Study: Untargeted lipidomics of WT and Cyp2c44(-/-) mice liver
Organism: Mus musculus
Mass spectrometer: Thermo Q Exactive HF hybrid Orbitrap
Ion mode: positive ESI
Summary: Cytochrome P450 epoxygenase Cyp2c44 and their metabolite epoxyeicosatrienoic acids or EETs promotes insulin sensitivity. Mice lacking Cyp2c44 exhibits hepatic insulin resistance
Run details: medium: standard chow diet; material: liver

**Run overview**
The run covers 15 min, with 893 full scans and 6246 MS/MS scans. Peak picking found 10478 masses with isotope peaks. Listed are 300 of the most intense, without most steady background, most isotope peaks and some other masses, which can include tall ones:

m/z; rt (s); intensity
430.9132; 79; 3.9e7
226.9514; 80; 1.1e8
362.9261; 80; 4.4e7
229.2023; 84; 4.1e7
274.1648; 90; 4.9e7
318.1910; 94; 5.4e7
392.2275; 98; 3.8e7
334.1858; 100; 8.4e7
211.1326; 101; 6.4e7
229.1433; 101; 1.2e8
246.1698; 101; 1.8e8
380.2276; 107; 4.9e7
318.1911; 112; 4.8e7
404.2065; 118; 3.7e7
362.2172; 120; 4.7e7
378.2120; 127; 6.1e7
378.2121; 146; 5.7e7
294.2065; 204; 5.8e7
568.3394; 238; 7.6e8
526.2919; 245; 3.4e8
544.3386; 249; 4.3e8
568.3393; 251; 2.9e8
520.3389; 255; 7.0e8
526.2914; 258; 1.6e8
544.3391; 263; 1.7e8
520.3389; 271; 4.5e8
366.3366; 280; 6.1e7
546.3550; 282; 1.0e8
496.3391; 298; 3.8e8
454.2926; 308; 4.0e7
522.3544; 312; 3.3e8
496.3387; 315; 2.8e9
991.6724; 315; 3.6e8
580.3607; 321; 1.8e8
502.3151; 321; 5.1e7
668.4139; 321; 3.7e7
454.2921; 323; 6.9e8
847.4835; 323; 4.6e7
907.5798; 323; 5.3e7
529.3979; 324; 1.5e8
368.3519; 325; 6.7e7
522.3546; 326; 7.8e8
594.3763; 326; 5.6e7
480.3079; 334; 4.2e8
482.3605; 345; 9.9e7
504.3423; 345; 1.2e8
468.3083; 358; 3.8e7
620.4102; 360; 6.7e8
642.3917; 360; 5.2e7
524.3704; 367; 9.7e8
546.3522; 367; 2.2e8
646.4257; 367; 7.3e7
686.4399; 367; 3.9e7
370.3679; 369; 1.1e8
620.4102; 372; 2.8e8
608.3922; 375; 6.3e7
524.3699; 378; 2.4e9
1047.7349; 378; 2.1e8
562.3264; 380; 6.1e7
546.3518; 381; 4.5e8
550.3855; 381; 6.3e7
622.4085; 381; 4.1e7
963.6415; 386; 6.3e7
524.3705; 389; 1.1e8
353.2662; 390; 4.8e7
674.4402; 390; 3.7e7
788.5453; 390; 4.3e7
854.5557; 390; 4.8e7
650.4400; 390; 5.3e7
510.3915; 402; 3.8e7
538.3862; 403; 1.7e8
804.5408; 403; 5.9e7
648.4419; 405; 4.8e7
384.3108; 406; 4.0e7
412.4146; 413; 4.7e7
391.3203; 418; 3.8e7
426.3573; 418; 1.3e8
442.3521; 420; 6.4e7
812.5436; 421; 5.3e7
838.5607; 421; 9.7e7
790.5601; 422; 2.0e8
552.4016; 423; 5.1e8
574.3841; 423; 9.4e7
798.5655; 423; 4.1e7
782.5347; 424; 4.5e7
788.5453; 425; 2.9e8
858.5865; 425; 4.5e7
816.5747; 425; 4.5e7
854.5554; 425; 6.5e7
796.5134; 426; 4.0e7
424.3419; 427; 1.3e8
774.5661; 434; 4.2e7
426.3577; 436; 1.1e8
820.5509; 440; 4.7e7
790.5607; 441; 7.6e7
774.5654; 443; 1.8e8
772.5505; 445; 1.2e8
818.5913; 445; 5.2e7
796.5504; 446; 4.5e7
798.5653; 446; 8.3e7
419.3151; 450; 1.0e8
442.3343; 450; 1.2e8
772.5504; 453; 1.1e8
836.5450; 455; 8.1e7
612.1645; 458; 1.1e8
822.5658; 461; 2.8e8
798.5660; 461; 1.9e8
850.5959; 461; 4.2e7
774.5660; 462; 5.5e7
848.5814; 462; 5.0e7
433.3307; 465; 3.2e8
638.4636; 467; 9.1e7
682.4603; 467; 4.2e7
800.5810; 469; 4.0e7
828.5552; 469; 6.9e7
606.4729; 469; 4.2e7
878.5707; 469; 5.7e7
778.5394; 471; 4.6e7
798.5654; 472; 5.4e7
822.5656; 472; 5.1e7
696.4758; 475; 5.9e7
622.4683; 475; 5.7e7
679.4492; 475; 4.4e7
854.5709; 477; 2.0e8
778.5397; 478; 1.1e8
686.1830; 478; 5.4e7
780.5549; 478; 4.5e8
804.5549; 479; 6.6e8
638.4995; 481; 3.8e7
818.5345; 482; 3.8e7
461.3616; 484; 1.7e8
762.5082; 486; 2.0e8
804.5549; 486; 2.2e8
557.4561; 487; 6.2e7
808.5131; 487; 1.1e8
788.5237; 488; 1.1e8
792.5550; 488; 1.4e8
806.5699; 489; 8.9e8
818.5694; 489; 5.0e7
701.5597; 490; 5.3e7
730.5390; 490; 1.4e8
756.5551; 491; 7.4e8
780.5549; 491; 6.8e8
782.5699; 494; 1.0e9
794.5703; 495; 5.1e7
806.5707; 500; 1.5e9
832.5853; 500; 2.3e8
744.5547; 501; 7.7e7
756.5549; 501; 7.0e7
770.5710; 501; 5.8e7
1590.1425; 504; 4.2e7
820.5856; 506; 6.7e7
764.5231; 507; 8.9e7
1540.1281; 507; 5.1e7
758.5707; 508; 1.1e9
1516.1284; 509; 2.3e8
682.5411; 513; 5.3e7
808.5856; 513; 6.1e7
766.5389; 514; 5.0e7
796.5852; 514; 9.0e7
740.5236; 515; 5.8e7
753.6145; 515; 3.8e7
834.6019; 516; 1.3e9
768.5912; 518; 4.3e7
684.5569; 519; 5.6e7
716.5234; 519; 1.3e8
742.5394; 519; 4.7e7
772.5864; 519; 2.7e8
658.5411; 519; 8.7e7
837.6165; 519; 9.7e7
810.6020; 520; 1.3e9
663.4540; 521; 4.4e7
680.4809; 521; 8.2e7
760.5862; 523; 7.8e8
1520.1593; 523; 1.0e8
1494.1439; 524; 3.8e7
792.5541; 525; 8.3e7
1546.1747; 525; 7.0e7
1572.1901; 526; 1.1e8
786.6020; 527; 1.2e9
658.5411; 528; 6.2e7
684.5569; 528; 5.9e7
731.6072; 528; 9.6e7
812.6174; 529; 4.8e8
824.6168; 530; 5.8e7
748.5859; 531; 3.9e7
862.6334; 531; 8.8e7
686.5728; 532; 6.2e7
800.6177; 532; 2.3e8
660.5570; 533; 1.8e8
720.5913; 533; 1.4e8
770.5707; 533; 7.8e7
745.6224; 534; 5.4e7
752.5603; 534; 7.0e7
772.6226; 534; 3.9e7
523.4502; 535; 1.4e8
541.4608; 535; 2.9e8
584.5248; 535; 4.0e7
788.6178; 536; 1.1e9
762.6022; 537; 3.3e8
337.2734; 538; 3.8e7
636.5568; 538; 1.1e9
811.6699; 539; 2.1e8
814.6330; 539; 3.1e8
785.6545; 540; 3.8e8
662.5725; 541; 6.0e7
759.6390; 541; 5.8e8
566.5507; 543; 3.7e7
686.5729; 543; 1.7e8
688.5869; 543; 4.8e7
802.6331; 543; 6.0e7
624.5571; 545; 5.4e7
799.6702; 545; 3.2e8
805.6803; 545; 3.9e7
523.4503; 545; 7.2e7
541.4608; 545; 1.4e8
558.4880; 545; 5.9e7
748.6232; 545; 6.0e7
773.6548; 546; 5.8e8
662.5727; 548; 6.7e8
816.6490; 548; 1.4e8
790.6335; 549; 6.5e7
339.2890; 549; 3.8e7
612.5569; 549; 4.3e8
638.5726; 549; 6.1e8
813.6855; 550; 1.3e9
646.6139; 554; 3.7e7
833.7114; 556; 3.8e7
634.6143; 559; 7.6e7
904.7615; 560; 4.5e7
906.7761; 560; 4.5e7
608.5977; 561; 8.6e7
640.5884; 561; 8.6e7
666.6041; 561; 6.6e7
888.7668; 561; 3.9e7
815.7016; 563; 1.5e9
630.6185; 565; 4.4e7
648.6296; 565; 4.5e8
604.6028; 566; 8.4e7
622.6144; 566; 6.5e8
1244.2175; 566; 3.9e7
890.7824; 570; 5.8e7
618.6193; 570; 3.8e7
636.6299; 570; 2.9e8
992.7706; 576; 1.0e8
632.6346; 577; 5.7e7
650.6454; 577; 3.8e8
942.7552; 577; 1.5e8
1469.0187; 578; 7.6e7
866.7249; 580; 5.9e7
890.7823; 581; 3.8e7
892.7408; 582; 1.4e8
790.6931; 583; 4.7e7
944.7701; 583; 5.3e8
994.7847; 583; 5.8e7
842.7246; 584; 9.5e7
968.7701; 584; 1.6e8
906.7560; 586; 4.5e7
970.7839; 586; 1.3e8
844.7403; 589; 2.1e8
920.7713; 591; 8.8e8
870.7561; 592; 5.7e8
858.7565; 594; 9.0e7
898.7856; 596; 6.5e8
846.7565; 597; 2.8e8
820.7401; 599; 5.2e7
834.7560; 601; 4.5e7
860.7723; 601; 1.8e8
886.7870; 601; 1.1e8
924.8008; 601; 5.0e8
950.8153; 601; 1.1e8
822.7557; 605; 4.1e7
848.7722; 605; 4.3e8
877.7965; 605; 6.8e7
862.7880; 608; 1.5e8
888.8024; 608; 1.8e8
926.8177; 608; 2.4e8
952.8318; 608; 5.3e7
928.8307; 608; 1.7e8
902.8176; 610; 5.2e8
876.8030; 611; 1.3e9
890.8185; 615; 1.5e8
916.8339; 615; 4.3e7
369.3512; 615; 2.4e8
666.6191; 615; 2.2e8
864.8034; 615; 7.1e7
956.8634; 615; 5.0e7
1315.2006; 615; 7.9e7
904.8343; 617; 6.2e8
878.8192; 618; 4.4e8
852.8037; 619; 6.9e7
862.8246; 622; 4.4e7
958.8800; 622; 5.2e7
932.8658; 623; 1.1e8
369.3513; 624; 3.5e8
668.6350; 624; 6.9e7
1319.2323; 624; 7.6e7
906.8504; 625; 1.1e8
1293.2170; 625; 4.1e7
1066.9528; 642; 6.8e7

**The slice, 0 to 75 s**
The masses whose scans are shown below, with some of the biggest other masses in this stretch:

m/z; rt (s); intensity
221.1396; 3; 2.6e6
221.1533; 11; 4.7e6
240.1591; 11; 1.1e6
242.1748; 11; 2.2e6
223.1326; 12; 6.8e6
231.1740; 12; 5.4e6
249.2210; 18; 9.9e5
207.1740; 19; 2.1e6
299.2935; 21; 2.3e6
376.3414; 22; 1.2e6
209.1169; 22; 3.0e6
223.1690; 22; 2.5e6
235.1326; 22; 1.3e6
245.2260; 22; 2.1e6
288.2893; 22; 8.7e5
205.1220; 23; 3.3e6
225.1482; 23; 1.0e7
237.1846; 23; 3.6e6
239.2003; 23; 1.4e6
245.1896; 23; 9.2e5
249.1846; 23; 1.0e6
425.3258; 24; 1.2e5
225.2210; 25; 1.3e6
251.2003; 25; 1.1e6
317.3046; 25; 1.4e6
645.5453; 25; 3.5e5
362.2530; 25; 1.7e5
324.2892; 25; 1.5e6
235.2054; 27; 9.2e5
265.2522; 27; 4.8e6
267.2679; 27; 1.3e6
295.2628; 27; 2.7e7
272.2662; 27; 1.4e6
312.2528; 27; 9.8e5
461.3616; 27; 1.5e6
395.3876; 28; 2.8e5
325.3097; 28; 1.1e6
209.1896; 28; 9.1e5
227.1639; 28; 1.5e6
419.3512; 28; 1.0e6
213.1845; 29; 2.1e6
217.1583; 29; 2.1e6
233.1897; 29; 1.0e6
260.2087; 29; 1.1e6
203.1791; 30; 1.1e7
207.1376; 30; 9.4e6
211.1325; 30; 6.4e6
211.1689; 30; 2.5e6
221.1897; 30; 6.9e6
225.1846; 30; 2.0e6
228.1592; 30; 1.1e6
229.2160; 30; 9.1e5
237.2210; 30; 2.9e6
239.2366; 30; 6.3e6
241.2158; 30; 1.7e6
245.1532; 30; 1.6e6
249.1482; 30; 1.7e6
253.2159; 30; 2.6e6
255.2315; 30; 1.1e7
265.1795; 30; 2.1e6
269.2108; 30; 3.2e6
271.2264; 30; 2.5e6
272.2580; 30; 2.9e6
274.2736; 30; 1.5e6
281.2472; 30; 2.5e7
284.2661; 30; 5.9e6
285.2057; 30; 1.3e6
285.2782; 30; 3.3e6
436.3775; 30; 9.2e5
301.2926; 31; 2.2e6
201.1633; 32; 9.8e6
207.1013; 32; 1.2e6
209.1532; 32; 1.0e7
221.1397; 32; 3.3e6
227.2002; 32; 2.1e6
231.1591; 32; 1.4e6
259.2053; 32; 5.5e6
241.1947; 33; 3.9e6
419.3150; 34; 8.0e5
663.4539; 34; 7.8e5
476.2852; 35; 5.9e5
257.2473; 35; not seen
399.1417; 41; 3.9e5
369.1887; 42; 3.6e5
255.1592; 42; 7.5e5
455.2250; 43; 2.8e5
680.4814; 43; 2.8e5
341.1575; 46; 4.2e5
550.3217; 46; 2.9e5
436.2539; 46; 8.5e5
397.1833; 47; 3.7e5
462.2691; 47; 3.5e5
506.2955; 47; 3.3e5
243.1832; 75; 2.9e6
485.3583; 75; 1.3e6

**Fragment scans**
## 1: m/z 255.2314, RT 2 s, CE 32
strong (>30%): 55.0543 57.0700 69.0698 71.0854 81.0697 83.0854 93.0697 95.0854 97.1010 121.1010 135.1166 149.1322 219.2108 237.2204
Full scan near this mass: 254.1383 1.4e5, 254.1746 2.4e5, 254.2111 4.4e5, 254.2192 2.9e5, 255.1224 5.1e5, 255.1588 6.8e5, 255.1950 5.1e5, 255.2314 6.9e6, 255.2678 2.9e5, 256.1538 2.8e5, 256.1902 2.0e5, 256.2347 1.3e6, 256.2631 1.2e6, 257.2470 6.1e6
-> The ion is C16H31O2+. Estimated probability 1.00. Class: Fatty Acyls.
Assigned peaks:
  55.0543: C4H7+
  57.0700: C4H9+
  69.0698: C5H9+
  71.0854: C5H11+
  81.0697: C6H9+
  83.0854: C6H11+
  93.0697: C7H9+
  95.0854: C7H11+
  97.1010: C7H13+
  135.1166: C10H15+
  219.2108: C16H27+ loss of 2 H2O
  237.2204: C16H29O+ loss of H2O

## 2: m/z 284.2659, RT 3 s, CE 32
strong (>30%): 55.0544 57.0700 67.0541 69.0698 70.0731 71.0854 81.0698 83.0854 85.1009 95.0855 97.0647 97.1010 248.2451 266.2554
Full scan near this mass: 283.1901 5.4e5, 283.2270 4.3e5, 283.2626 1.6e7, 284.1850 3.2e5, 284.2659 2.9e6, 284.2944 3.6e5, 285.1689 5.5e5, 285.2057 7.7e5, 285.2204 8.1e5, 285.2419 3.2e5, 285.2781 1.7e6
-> Neutral losses: H2O to 266.2554, 2 H2O to 248.2451. Low-mass fragments fit 83.0854 C6H11+, 81.0698 C6H9+, 71.0854 C5H11+, 69.0698 C5H9+, 67.0541 C5H7+, 57.0700 C4H9+, 55.0544 C4H7+. No formula scored well. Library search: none.

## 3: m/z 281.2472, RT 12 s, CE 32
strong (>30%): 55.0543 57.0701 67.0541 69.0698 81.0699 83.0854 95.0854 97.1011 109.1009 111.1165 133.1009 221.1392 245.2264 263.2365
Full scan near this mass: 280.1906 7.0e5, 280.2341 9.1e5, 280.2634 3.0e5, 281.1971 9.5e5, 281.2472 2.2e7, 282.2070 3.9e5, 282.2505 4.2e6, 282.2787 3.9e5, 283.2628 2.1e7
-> The ion is C18H33O2+. Estimated probability 1.00. Class: Fatty Acyls.
Assigned peaks:
  55.0543: C4H7+
  57.0701: C4H9+
  67.0541: C5H7+
  69.0698: C5H9+
  81.0699: C6H9+
  83.0854: C6H11+
  95.0854: C7H11+
  97.1011: C7H13+
  109.1009: C8H13+
  111.1165: C8H15+
  133.1009: C10H13+
  245.2264: C18H29+ loss of 2 H2O
  263.2365: C18H31O+ loss of H2O

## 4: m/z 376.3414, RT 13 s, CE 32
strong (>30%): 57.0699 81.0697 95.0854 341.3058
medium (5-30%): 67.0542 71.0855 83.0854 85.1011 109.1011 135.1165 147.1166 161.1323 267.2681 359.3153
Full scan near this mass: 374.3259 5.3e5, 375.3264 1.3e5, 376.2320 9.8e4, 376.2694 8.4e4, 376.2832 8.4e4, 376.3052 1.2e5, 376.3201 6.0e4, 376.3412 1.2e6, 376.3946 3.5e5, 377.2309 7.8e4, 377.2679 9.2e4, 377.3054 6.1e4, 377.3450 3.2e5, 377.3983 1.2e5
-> The ion is C21H46NO4+. Estimated probability 0.94.
Assigned peaks:
  57.0699: C4H9+
  67.0542: C5H7+
  71.0855: C5H11+
  81.0697: C6H9+
  83.0854: C6H11+
  85.1011: C6H13+
  95.0854: C7H11+
  109.1011: C8H13+
  135.1165: C10H15+
  147.1166: C11H15+
  161.1323: C12H17+
  267.2681: C18H35O+
  341.3058: C21H41O3+ loss of H2O + NH3
  359.3153: C21H43O4+ loss of NH3

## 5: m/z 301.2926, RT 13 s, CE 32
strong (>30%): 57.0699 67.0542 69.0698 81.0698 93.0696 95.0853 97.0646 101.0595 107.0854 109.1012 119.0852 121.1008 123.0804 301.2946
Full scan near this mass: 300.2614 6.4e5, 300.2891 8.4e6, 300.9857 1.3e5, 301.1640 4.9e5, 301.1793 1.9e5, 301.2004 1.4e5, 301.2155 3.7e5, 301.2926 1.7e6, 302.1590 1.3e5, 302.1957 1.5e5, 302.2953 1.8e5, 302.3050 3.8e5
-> Best ion formula, uncertain: C18H38NO2+. What was isolated is the M+1 isotope of that ion. Estimated probability 0.85. The spectrum may be mixed.

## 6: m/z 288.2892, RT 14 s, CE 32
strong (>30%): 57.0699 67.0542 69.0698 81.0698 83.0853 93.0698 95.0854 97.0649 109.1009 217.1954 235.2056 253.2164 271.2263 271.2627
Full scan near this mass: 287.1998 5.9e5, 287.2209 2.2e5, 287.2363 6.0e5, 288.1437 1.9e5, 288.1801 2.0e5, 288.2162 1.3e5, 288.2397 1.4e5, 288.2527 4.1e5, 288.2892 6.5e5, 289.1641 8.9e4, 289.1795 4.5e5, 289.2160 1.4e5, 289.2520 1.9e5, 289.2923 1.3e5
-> The ion is C17H38NO2+. This ion alone may not settle the call. Estimated probability 0.93.
Assigned peaks:
  57.0699: C4H9+
  67.0542: C5H7+
  69.0698: C5H9+
  81.0698: C6H9+
  83.0853: C6H11+
  93.0698: C7H9+
  95.0854: C7H11+
  97.0649: C6H9O+
  109.1009: C8H13+
  271.2627: C17H35O2+ loss of NH3

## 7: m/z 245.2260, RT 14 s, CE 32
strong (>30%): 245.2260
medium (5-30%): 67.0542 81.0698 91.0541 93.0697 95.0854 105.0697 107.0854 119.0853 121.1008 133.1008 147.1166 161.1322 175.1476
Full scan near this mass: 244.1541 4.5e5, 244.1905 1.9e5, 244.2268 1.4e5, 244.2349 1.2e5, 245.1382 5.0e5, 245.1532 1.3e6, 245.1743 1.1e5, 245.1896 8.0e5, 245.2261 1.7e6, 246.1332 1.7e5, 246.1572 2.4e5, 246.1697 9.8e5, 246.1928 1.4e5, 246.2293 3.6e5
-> The ion is C18H29+. Estimated probability 1.00.
Assigned peaks:
  67.0542: C5H7+
  81.0698: C6H9+
  91.0541: C7H7+
  93.0697: C7H9+
  95.0854: C7H11+
  105.0697: C8H9+
  107.0854: C8H11+
  119.0853: C9H11+
  133.1008: C10H13+
  147.1166: C11H15+ loss of C7H14
  161.1322: C12H17+ loss of C6H12
  175.1476: C13H19+ loss of C5H10
  245.2260: C18H29+ (precursor)

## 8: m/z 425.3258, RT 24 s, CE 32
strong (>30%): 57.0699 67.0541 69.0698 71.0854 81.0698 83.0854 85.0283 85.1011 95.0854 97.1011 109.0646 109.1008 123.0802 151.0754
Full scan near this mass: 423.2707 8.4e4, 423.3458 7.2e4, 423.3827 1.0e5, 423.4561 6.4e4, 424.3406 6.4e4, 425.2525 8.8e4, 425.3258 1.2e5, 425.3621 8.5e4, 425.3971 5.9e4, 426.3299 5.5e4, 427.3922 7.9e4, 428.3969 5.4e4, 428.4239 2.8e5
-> Tentative formulas, best first: C25H45O5+, score 0.82. The first would be C25H44O5 as [M+H]+. Assuming C25H45O5+: peaks explained: 151.0754 C9H11O2+, 109.1008 C8H13+, 109.0646 C7H9O+, 97.1011 C7H13+, 95.0854 C7H11+, 85.1011 C6H13+, 85.0283 C4H5O2+, 83.0854 C6H11+, 81.0698 C6H9+, 71.0854 C5H11+, 69.0698 C5H9+, 67.0541 C5H7+, 57.0699 C4H9+. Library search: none. The spectrum may be mixed.

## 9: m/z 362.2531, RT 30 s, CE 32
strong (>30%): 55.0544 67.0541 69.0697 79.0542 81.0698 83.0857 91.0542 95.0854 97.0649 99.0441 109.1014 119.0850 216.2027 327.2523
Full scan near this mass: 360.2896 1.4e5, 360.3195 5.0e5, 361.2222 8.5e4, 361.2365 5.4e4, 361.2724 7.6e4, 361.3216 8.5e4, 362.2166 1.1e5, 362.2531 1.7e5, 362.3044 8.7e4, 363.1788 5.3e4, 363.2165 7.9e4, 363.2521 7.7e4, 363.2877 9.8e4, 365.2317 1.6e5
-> The ion is C18H36NO6+. This scan alone may not settle the call. Estimated probability 0.92. The spectrum may be mixed.
Assigned peaks:
  55.0544: C4H7+
  67.0541: C5H7+
  69.0697: C5H9+
  79.0542: C6H7+
  81.0698: C6H9+
  83.0857: C6H11+
  91.0542: C7H7+
  95.0854: C7H11+
  97.0649: C6H9O+
  99.0441: C5H7O2+
  109.1014: C8H13+
  119.0850: C9H11+

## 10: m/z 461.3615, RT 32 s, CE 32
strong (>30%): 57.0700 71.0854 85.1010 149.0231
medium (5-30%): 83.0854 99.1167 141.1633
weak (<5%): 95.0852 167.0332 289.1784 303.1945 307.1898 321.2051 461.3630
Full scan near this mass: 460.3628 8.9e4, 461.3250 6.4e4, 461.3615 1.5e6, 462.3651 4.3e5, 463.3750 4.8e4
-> [M+H]+ of C29H48O4; a weak lead is CC(C)CCCCCCCCOC(=O)c1ccccc1C(=O)OCCCCCCCC(C)C or something close to it. Estimated probability 0.51. Class: Benzene and substituted derivatives.
Assigned peaks:
  57.0700: C4H9+
  71.0854: C5H11+
  83.0854: C6H11+
  85.1010: C6H13+
  99.1167: C7H15+
  141.1633: C10H21+
  149.0231: C8H5O3+
  167.0332: C8H7O4+
  307.1898: C18H27O4+
  461.3630: C29H49O4+ (precursor)
Candidates for C29H48O4 [M+H]+, with the chance of each:
  CC(C)CCCCCCCCOC(=O)c1ccccc1C(=O)OCCCCCCCC(C)C: 8%
  1-O-decyl 2-O-undecyl benzene-1,2-dicarboxylate, CCCCCCCCCCCOC(=O)c1ccccc1C(=O)OCCCCCCCCCC: 8%
  CC(C)CCCCCCCCCCOC(=O)c1ccccc1C(=O)OCCCCCC(C)C: 5%
  1-O-decyl 2-O-(9-methyldecyl) benzene-1,2-dicarboxylate, CCCCCCCCCCOC(=O)c1ccccc1C(=O)OCCCCCCCCC(C)C: 4%
  2-O-(8-methylnonyl) 1-O-undecyl benzene-1,2-dicarboxylate, CCCCCCCCCCCOC(=O)c1ccccc1C(=O)OCCCCCCCC(C)C: 3%
  not listed: 72%

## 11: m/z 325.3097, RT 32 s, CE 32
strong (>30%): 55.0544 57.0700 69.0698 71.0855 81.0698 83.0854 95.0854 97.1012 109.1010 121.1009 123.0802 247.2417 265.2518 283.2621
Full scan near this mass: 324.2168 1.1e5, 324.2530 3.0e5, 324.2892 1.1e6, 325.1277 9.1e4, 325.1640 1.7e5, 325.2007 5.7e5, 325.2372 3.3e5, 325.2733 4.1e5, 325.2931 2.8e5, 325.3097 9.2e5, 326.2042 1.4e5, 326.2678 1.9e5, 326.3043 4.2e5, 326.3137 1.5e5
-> C21H41O2+; most likely C21H40O2 as [M+H]+. No structure assigned. Estimated probability 0.82. The spectrum may be mixed.
Assigned peaks:
  55.0544: C4H7+
  57.0700: C4H9+
  69.0698: C5H9+
  71.0855: C5H11+
  81.0698: C6H9+
  83.0854: C6H11+
  95.0854: C7H11+
  97.1012: C7H13+
  109.1010: C8H13+
  247.2417: C18H31+
  265.2518: C18H33O+ loss of C3H8O
  283.2621: C18H35O2+ loss of C3H6

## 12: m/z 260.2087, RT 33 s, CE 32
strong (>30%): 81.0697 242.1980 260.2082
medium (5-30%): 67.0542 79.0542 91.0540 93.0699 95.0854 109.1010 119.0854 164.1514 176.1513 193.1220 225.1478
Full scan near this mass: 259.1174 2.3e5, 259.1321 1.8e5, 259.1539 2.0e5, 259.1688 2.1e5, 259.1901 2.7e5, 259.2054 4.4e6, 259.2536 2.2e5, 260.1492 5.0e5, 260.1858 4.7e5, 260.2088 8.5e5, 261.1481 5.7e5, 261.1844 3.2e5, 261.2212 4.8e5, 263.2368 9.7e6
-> Neutral losses: H2O to 242.1980. Low-mass fragments fit 109.1010 C8H13+, 95.0854 C7H11+, 93.0699 C7H9+, 81.0697 C6H9+, 79.0542 C6H7+, 67.0542 C5H7+. No formula scored well. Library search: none. The spectrum may be mixed.

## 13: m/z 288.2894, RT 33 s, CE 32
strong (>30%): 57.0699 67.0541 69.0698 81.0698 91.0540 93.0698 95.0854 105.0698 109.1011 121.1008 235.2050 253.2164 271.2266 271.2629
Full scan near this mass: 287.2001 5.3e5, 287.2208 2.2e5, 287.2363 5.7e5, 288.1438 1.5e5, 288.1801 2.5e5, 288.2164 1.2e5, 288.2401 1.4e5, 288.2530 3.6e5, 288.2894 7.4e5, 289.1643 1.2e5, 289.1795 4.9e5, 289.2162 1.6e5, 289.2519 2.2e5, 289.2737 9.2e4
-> Best ion formula, uncertain: C17H38NO2+. This ion alone may not settle the call. Estimated probability 0.84. The spectrum may be mixed.
Assigned peaks:
  57.0699: C4H9+
  67.0541: C5H7+
  69.0698: C5H9+
  81.0698: C6H9+
  93.0698: C7H9+
  95.0854: C7H11+
  109.1011: C8H13+
  271.2629: C17H35O2+ loss of NH3

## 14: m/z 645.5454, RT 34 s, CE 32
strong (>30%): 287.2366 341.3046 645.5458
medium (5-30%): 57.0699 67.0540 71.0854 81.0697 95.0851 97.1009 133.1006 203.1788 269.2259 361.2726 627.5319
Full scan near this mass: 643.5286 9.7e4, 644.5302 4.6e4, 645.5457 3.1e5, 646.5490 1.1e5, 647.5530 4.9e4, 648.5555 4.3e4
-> Best ion formula, uncertain: C41H73O5+.
Assigned peaks:
  57.0699: C4H9+
  67.0540: C5H7+
  71.0854: C5H11+
  81.0697: C6H9+
  95.0851: C7H11+
  97.1009: C7H13+
  133.1006: C10H13+
  203.1788: C15H23+
  269.2259: C20H29+
  287.2366: C20H31O+
  341.3046: C21H41O3+
  361.2726: C23H37O3+
  627.5319: C41H71O4+ loss of H2O
  645.5458: C41H73O5+ (precursor)

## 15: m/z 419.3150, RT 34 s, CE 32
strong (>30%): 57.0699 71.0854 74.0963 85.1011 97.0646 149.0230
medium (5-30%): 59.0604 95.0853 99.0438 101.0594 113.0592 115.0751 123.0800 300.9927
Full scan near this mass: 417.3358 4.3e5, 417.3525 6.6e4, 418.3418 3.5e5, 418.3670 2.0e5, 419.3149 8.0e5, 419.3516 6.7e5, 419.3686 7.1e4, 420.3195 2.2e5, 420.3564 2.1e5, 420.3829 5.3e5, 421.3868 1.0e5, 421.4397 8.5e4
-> [M+H]+ of C26H42O4; probably Diisononyl phthalate, CC(C)CCCCCCOC(=O)c1ccccc1C(=O)OCCCCCCC(C)C or a near isomer. This scan alone may not settle the call. Estimated probability 0.77.
Assigned peaks:
  57.0699: C4H9+
  71.0854: C5H11+
  85.1011: C6H13+
  95.0853: C7H11+
  97.0646: C6H9O+
  99.0438: C5H7O2+
  101.0594: C5H9O2+
  113.0592: C6H9O2+
  115.0751: C6H11O2+
  149.0230: C8H5O3+
Candidates for C26H42O4 [M+H]+, with the chance of each:
  Diisononyl phthalate, CC(C)CCCCCCOC(=O)c1ccccc1C(=O)OCCCCCCC(C)C: 43%
  Maxacalcitol, C=C1C(=CC=C2CCCC3(C)C2CCC3C(C)OCCC(C)(C)O)CC(O)CC1O: 12%
  Bis(3,5,5-trimethylhexyl) phthalate, CC(CCOC(=O)c1ccccc1C(=O)OCCC(C)CC(C)(C)C)CC(C)(C)C: 9%
  bis(2,3-dimethylheptan-2-yl) benzene-1,2-dicarboxylate, CCCCC(C)C(C)(C)OC(=O)c1ccccc1C(=O)OC(C)(C)C(C)CCCC: 6%
  bis(2,4-dimethylheptyl) benzene-1,2-dicarboxylate, CCCC(C)CC(C)COC(=O)c1ccccc1C(=O)OCC(C)CC(C)CCC: 3%
  not listed: 27%

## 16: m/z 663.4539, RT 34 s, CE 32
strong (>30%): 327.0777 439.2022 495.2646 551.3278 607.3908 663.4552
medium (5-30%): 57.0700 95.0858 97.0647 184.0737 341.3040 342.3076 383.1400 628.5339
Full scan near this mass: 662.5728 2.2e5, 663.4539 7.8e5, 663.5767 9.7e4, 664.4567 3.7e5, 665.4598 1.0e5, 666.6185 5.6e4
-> [M+H]+ of C42H63O4P; probably Tris(2,4-di-tert-butylphenyl)phosphate, CC(C)(C)c1ccc(OP(=O)(Oc2ccc(C(C)(C)C)cc2C(C)(C)C)Oc2ccc(C(C)(C)C)cc2C(C)(C)C)c(C(C)(C)C)c1 or a near isomer. Estimated probability 0.76. Class: Organic phosphoric acids and derivatives.
Assigned peaks:
  57.0700: C4H9+
  95.0858: C7H11+
  97.0647: C6H9O+
  383.1400: C22H24O4P+
  439.2022: C26H32O4P+
  495.2646: C30H40O4P+
  551.3278: C34H48O4P+
  607.3908: C38H56O4P+ loss of C4H8
  663.4552: C42H64O4P+ (precursor)
Candidates for C42H63O4P [M+H]+, with the chance of each:
  Tris(2,4-di-tert-butylphenyl)phosphate, CC(C)(C)c1ccc(OP(=O)(Oc2ccc(C(C)(C)C)cc2C(C)(C)C)Oc2ccc(C(C)(C)C)cc2C(C)(C)C)c(C(C)(C)C)c1: 30%
  tris(3,5-ditert-butylphenyl) phosphate, CC(C)(C)c1cc(OP(=O)(Oc2cc(C(C)(C)C)cc(C(C)(C)C)c2)Oc2cc(C(C)(C)C)cc(C(C)(C)C)c2)cc(C(C)(C)C)c1: 5%
  tris[2-(2,4,4-trimethylpentan-2-yl)phenyl] phosphate, CC(C)(C)CC(C)(C)c1ccccc1OP(=O)(Oc1ccccc1C(C)(C)CC(C)(C)C)Oc1ccccc1C(C)(C)CC(C)(C)C: 5%
  not listed: 60%

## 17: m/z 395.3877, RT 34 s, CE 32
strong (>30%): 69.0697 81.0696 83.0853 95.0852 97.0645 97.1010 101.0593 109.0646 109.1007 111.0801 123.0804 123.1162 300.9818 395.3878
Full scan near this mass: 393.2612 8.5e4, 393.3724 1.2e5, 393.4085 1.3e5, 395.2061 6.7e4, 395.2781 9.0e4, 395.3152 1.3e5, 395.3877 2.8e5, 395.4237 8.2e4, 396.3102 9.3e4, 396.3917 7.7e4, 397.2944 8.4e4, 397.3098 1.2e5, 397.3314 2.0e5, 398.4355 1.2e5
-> Best ion formula, uncertain: C26H51O2+. Estimated probability 0.76. The spectrum may be mixed.
Assigned peaks:
  69.0697: C5H9+
  81.0696: C6H9+
  83.0853: C6H11+
  95.0852: C7H11+
  97.0645: C6H9O+
  97.1010: C7H13+
  101.0593: C5H9O2+
  109.0646: C7H9O+
  109.1007: C8H13+
  111.0801: C7H11O+
  395.3878: C26H51O2+ (precursor)

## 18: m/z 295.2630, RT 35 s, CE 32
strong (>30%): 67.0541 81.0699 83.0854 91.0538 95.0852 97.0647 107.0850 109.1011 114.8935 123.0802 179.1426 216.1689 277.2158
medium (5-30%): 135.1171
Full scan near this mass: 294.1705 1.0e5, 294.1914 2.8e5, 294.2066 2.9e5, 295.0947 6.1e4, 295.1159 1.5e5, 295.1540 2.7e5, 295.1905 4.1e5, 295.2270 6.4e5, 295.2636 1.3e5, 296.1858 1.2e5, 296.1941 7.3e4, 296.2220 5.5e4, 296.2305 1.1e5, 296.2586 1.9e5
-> Best ion formula, uncertain: C19H35O2+. Estimated probability 0.82. The spectrum may be mixed.
Assigned peaks:
  67.0541: C5H7+
  81.0699: C6H9+
  83.0854: C6H11+
  91.0538: C7H7+
  95.0852: C7H11+
  97.0647: C6H9O+
  107.0850: C8H11+
  109.1011: C8H13+
  135.1171: C10H15+
  179.1426: C12H19O+

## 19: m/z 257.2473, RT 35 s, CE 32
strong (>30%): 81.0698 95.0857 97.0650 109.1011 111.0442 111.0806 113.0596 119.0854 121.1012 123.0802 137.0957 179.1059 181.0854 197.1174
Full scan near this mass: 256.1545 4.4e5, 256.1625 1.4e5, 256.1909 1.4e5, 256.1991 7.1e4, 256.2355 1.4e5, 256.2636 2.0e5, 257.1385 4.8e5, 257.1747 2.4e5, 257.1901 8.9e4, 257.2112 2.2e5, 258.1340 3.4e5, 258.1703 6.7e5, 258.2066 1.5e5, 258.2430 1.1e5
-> C16H33O2+; most likely C16H32O2 as [M+H]+. No structure assigned.

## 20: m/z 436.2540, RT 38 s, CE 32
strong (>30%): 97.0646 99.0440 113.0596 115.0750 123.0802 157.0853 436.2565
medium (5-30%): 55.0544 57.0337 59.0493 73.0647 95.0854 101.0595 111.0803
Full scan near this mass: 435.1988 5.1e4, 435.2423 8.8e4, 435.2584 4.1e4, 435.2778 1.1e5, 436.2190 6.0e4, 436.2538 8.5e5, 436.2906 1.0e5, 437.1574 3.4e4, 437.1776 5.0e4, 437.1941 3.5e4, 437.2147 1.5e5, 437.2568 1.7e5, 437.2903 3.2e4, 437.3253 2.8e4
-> C20H38NO9+; most likely C20H34O9 as [M+NH4]+. No structure assigned. Estimated probability 0.83.
Assigned peaks:
  55.0544: C4H7+
  57.0337: C3H5O+
  59.0493: C3H7O+
  73.0647: C4H9O+
  95.0854: C7H11+
  97.0646: C6H9O+
  99.0440: C5H7O2+
  101.0595: C5H9O2+
  111.0803: C7H11O+
  113.0596: C6H9O2+
  115.0750: C6H11O2+
  157.0853: C8H13O3+
  436.2565: C20H38NO9+ (precursor)

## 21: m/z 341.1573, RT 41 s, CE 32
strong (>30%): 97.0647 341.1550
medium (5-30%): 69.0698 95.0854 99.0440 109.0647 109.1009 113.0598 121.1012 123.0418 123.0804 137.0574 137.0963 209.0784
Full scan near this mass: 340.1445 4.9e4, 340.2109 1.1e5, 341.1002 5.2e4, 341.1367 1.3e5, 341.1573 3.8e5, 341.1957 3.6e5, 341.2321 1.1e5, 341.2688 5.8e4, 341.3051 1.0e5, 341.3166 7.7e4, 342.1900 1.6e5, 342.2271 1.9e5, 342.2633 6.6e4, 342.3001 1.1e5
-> C15H26NaO7+; most likely C15H26O7 as [M+Na]+. No structure assigned. Estimated probability 0.73. The spectrum may be mixed.
Assigned peaks:
  69.0698: C5H9+
  95.0854: C7H11+
  97.0647: C6H9O+
  99.0440: C5H7O2+
  109.0647: C7H9O+
  109.1009: C8H13+
  113.0598: C6H9O2+
  123.0418: C5H8NaO2+
  137.0574: C6H10NaO2+
  137.0963: C9H13O+
  209.0784: C9H14NaO4+
  341.1550: C15H26NaO7+ (precursor)

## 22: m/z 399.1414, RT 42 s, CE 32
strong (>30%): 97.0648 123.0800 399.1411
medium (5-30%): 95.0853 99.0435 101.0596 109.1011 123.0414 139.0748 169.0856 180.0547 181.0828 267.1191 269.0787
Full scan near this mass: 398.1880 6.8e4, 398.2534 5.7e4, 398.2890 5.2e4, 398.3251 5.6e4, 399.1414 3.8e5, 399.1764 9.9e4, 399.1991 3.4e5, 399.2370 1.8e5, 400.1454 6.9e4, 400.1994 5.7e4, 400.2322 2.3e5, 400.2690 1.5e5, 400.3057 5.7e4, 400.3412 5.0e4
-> Best ion formula, uncertain: C17H28KO8+. This ion alone may not settle the call. Estimated probability 0.89. The spectrum may be mixed.
Assigned peaks:
  95.0853: C7H11+
  97.0648: C6H9O+
  99.0435: C5H7O2+
  101.0596: C5H9O2+
  109.1011: C8H13+
  139.0748: C8H11O2+
  169.0856: C9H13O3+
  269.0787: C11H18KO5+
  399.1411: C17H28KO8+ (precursor)

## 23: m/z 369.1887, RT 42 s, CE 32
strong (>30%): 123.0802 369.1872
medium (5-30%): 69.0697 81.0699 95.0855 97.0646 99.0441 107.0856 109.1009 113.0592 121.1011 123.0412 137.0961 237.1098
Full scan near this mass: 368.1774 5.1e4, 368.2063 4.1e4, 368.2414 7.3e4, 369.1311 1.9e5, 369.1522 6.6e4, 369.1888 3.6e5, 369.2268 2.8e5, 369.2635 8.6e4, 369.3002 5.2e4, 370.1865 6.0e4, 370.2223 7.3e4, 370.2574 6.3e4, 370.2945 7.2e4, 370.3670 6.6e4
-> Best ion formula, uncertain: C17H30NaO7+. The call may need more than this one scan. Estimated probability 0.51. The spectrum may be mixed.
Assigned peaks:
  69.0697: C5H9+
  81.0699: C6H9+
  95.0855: C7H11+
  97.0646: C6H9O+
  99.0441: C5H7O2+
  107.0856: C8H11+
  109.1009: C8H13+
  113.0592: C6H9O2+
  123.0412: C5H8NaO2+
  137.0961: C9H13O+
  237.1098: C11H18NaO4+
  369.1872: C17H30NaO7+ (precursor)

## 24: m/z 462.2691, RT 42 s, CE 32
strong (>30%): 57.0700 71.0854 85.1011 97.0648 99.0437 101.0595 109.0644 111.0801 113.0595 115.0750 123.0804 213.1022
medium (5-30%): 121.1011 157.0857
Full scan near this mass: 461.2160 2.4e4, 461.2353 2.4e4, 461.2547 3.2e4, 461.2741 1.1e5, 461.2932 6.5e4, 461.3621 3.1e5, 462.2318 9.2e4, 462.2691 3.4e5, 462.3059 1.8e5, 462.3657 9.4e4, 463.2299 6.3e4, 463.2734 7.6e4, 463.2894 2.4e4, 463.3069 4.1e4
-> Tentative formulas, best first: C22H40NO9+, score 0.55. Assuming C22H40NO9+: fragments: 157.0857 C8H13O3+, 115.0750 C6H11O2+, 113.0595 C6H9O2+, 111.0801 C7H11O+, 109.0644 C7H9O+, 101.0595 C5H9O2+, 99.0437 C5H7O2+, 97.0648 C6H9O+, 85.1011 C6H13+, 71.0854 C5H11+, 57.0700 C4H9+. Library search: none. The spectrum may be mixed.

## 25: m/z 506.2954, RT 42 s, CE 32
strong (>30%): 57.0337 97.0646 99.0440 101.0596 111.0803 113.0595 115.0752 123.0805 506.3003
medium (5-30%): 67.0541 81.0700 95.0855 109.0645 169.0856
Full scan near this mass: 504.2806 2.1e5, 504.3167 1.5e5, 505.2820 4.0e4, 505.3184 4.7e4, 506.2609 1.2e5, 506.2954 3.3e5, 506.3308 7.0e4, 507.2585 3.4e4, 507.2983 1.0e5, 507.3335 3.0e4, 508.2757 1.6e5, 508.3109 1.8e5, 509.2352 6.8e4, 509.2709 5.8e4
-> Low-mass fragments fit 95.0855 C7H11+, 81.0700 C6H9+, 67.0541 C5H7+, 57.0337 C3H5O+. Tentative formulas, best first: C24H44NO10+, score 0.47. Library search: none.

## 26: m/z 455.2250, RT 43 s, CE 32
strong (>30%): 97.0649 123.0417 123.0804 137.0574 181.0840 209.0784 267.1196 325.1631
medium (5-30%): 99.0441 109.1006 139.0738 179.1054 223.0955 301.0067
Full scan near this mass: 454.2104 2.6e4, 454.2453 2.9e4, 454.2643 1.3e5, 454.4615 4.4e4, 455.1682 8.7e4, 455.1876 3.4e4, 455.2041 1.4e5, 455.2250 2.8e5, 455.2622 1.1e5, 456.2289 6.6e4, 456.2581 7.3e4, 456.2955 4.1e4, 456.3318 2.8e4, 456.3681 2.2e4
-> Low-mass fragments fit 109.1006 C8H13+. Tentative formulas, best first: C21H36NaO9+, score 0.20. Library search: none. The spectrum may be mixed.

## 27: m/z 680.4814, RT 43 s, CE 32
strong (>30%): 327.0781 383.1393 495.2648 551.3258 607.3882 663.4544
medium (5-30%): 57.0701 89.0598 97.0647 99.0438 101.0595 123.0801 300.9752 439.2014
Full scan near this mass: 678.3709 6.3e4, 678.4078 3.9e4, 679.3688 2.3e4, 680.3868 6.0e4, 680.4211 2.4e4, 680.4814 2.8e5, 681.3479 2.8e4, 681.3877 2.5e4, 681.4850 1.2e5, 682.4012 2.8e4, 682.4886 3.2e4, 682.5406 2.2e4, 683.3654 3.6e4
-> C42H67NO4P+; most likely C42H63O4P as [M+NH4]+. No structure assigned. Estimated probability 0.84.
Assigned peaks:
  57.0701: C4H9+
  97.0647: C6H9O+
  383.1393: C22H24O4P+
  439.2014: C26H32O4P+
  495.2648: C30H40O4P+
  551.3258: C34H48O4P+
  607.3882: C38H56O4P+ loss of C4H11N
  663.4544: C42H64O4P+ loss of NH3

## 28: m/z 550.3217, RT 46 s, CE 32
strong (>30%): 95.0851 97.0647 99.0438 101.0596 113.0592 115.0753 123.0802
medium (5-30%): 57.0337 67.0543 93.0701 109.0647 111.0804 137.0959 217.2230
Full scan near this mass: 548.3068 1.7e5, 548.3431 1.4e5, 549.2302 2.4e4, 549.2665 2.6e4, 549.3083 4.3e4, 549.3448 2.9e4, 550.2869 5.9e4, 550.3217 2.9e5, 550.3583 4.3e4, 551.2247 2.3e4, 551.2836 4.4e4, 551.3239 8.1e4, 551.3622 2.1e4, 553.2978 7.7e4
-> Tentative formulas, best first: C26H48NO11+, score 0.53. Assuming C26H48NO11+: fragments: 137.0959 C9H13O+, 115.0753 C6H11O2+, 113.0592 C6H9O2+, 111.0804 C7H11O+, 109.0647 C7H9O+, 101.0596 C5H9O2+, 99.0438 C5H7O2+, 97.0647 C6H9O+, 95.0851 C7H11+, 93.0701 C7H9+, 67.0543 C5H7+, 57.0337 C3H5O+. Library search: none.

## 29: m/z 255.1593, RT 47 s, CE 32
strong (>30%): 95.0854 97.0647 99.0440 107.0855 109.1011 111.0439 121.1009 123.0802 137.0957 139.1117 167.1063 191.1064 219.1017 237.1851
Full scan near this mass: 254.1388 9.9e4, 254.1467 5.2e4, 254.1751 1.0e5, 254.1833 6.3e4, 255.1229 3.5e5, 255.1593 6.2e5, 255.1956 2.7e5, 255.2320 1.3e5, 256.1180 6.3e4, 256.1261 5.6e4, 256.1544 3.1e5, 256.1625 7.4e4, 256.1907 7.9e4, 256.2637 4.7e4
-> C14H23O4+; most likely C14H22O4 as [M+H]+. No structure assigned. Estimated probability 0.77. The spectrum may be mixed.
Assigned peaks:
  95.0854: C7H11+
  97.0647: C6H9O+
  99.0440: C5H7O2+
  107.0855: C8H11+
  109.1011: C8H13+
  111.0439: C6H7O2+
  137.0957: C9H13O+
  139.1117: C9H15O+
  167.1063: C10H15O2+ loss of C4H8O2
  191.1064: C12H15O2+

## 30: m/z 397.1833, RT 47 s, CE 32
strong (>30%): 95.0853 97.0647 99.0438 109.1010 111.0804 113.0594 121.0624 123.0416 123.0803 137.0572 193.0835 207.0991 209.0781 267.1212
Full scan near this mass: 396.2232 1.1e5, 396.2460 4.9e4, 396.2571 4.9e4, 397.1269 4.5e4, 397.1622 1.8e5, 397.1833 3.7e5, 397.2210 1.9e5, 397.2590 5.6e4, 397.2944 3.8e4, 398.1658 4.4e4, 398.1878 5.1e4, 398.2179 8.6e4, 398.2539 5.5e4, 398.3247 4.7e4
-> Best ion formula, uncertain: C18H30NaO8+. Estimated probability 0.69. The spectrum may be mixed.
Assigned peaks:
  95.0853: C7H11+
  97.0647: C6H9O+
  99.0438: C5H7O2+
  109.1010: C8H13+
  111.0804: C7H11O+
  113.0594: C6H9O2+
  121.0624: C6H10NaO+
  123.0416: C5H8NaO2+
  137.0572: C6H10NaO2+
  193.0835: C9H14NaO3+
  207.0991: C10H16NaO3+
  209.0781: C9H14NaO4+

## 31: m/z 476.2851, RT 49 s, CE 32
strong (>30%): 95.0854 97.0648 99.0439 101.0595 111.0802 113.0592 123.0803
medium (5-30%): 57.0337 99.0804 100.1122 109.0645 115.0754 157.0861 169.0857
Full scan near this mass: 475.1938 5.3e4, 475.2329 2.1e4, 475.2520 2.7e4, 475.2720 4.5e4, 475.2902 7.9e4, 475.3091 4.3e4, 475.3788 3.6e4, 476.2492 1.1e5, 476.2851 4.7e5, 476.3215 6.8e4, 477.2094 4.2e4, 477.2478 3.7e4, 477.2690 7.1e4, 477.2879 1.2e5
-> Tentative formulas, best first: C23H42NO9+, score 0.64; C27H42NO4S+, score 0.14. Assuming C23H42NO9+: fragment formulas: 169.0857 C9H13O3+, 157.0861 C8H13O3+, 115.0754 C6H11O2+, 113.0592 C6H9O2+, 111.0802 C7H11O+, 109.0645 C7H9O+, 101.0595 C5H9O2+, 99.0804 C6H11O+, 99.0439 C5H7O2+, 97.0648 C6H9O+, 95.0854 C7H11+, 57.0337 C3H5O+. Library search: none.

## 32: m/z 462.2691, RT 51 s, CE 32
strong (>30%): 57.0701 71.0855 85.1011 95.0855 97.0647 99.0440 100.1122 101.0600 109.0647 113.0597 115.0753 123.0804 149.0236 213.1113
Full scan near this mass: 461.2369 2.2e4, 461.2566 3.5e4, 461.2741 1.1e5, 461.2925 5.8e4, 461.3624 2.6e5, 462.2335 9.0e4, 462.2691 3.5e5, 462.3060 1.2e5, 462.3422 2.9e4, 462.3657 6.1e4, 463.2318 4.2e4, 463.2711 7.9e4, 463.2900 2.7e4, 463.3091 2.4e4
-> Tentative formulas, best first: C22H40NO9+, score 0.56. Assuming C22H40NO9+: peaks explained: 213.1113 C11H17O4+, 149.0236 C8H5O3+, 115.0753 C6H11O2+, 113.0597 C6H9O2+, 109.0647 C7H9O+, 101.0600 C5H9O2+, 99.0440 C5H7O2+, 97.0647 C6H9O+, 95.0855 C7H11+, 85.1011 C6H13+, 71.0855 C5H11+, 57.0701 C4H9+. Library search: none.

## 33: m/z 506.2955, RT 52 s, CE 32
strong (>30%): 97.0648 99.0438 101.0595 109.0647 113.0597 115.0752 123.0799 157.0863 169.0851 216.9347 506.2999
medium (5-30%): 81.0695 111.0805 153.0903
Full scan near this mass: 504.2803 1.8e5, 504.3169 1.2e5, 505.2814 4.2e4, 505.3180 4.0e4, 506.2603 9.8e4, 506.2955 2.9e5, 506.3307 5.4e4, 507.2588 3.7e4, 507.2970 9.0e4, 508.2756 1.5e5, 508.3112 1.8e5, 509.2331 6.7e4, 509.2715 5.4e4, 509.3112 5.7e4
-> Tentative formulas, best first: C24H44NO10+, score 0.50. Assuming C24H44NO10+: peaks explained: 169.0851 C9H13O3+, 157.0863 C8H13O3+, 153.0903 C9H13O2+, 115.0752 C6H11O2+, 113.0597 C6H9O2+, 111.0805 C7H11O+, 109.0647 C7H9O+, 101.0595 C5H9O2+, 99.0438 C5H7O2+, 97.0648 C6H9O+, 81.0695 C6H9+. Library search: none.

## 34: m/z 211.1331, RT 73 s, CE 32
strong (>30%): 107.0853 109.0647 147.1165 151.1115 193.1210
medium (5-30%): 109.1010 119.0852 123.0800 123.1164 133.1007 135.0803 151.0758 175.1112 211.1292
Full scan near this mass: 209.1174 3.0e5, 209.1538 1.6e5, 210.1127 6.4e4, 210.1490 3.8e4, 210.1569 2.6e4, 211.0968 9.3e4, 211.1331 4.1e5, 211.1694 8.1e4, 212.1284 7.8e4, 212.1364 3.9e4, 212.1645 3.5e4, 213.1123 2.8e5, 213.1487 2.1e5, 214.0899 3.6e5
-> The ion is C12H19O3+. Estimated probability 1.00.
Assigned peaks:
  107.0853: C8H11+
  109.0647: C7H9O+
  109.1010: C8H13+
  119.0852: C9H11+ loss of C3H8O3
  133.1007: C10H13+ loss of C2H6O3
  135.0803: C9H11O+ loss of C3H8O2
  147.1165: C11H15+ loss of CH2O2 + H2O
  151.0758: C9H11O2+ loss of C3H8O
  151.1115: C10H15O+ loss of C2H4O2
  175.1112: C12H15O+ loss of 2 H2O
  193.1210: C12H17O2+ loss of H2O

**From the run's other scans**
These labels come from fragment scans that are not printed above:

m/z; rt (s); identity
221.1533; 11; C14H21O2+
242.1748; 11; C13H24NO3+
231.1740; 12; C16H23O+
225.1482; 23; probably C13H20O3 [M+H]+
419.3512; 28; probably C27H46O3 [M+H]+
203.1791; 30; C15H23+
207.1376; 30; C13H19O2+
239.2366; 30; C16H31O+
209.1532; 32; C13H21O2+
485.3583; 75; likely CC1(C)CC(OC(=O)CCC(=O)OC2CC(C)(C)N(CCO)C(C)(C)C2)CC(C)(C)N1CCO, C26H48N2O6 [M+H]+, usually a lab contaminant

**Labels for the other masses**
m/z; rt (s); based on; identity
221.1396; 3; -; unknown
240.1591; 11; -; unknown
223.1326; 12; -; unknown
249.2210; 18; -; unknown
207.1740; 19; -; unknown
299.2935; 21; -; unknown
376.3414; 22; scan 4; C21H46NO4+
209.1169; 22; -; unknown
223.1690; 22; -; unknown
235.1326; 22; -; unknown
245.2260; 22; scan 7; C18H29+
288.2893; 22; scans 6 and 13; probably C17H38NO2+
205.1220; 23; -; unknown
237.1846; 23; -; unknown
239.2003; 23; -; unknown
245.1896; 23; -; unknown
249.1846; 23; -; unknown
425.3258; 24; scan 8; unknown
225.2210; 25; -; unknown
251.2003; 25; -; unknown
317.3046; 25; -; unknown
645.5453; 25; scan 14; tentatively C41H73O5+
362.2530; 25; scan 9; probably C18H36NO6+ (the spectrum may be mixed)
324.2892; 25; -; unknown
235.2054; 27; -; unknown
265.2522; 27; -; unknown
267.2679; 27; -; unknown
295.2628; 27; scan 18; tentatively C19H35O2+ (the spectrum may be mixed)
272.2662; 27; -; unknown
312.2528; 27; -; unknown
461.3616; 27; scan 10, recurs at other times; tentatively CC(C)CCCCCCCCOC(=O)c1ccccc1C(=O)OCCCCCCCC(C)C or an isomer, C29H48O4 [M+H]+, usually a lab contaminant (perhaps background, or a peak's tail)
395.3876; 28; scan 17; tentatively C26H51O2+ (the spectrum may be mixed)
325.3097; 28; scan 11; probably C21H40O2 [M+H]+ (the spectrum may be mixed)
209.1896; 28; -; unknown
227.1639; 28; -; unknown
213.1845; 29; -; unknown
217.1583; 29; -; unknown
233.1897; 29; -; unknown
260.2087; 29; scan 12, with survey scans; probably an isotope peak of 259.2053
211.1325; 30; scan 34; C12H19O3+
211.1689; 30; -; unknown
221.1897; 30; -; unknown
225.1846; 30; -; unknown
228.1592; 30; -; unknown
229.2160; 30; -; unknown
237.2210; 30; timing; probably [M+H-H2O]+ of the molecule that gives 255.2315 (C16H30O2)
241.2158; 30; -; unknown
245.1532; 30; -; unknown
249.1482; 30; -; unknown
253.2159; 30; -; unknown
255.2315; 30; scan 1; C16H31O2+, which with 272.2580 and 237.2210 fits [M+H]+ of C16H30O2
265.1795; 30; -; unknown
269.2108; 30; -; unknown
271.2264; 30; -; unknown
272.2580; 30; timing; probably [M+NH4]+ of the molecule that gives 255.2315 (C16H30O2)
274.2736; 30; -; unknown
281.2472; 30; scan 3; C18H33O2+
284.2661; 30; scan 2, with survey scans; probably an isotope peak of 283.2627
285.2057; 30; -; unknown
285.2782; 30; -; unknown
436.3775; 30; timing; probably [M+NH4]+ of the molecule that gives 419.3512 (C27H46O3)
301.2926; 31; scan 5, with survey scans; probably an isotope peak of 299.2935
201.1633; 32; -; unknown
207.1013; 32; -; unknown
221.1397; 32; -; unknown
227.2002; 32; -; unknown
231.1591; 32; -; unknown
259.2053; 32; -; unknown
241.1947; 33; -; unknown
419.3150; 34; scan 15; likely Diisononyl phthalate or an isomer, C26H42O4 [M+H]+, usually a lab contaminant
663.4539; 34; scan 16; likely Tris(2,4-di-tert-butylphenyl)phosphate or an isomer, C42H63O4P [M+H]+, usually a lab contaminant
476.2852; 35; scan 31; unknown
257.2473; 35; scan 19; probably C16H32O2 [M+H]+ (not in the survey scan, so doubtful)
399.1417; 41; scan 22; tentatively C17H28KO8+ (the spectrum may be mixed)
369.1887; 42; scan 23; tentatively C17H30NaO7+ (the spectrum may be mixed)
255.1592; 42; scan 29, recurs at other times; probably C14H22O4 [M+H]+ (the spectrum may be mixed) (perhaps background, or a peak's tail)
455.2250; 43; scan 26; unknown
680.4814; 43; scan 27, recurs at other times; probably C42H63O4P [M+NH4]+ (perhaps background, or a peak's tail)
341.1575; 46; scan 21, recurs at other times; probably C15H26O7 [M+Na]+ (the spectrum may be mixed) (perhaps background, or a peak's tail)
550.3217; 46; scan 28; unknown
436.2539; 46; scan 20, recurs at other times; probably C20H34O9 [M+NH4]+ (perhaps background, or a peak's tail)
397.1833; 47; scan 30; tentatively C18H30NaO8+ (the spectrum may be mixed)
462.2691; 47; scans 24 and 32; unknown
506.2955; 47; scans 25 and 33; unknown
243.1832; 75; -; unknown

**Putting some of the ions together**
- At 28 s, 2 masses probably come from one molecule, C27H46O3: 419.3512 [M+H]+ and 436.3775 [M+NH4]+.
- At 30 s, 3 masses probably come from one molecule, C16H30O2: 255.2315 [M+H]+, 272.2580 [M+NH4]+ and 237.2210 [M+H-H2O]+.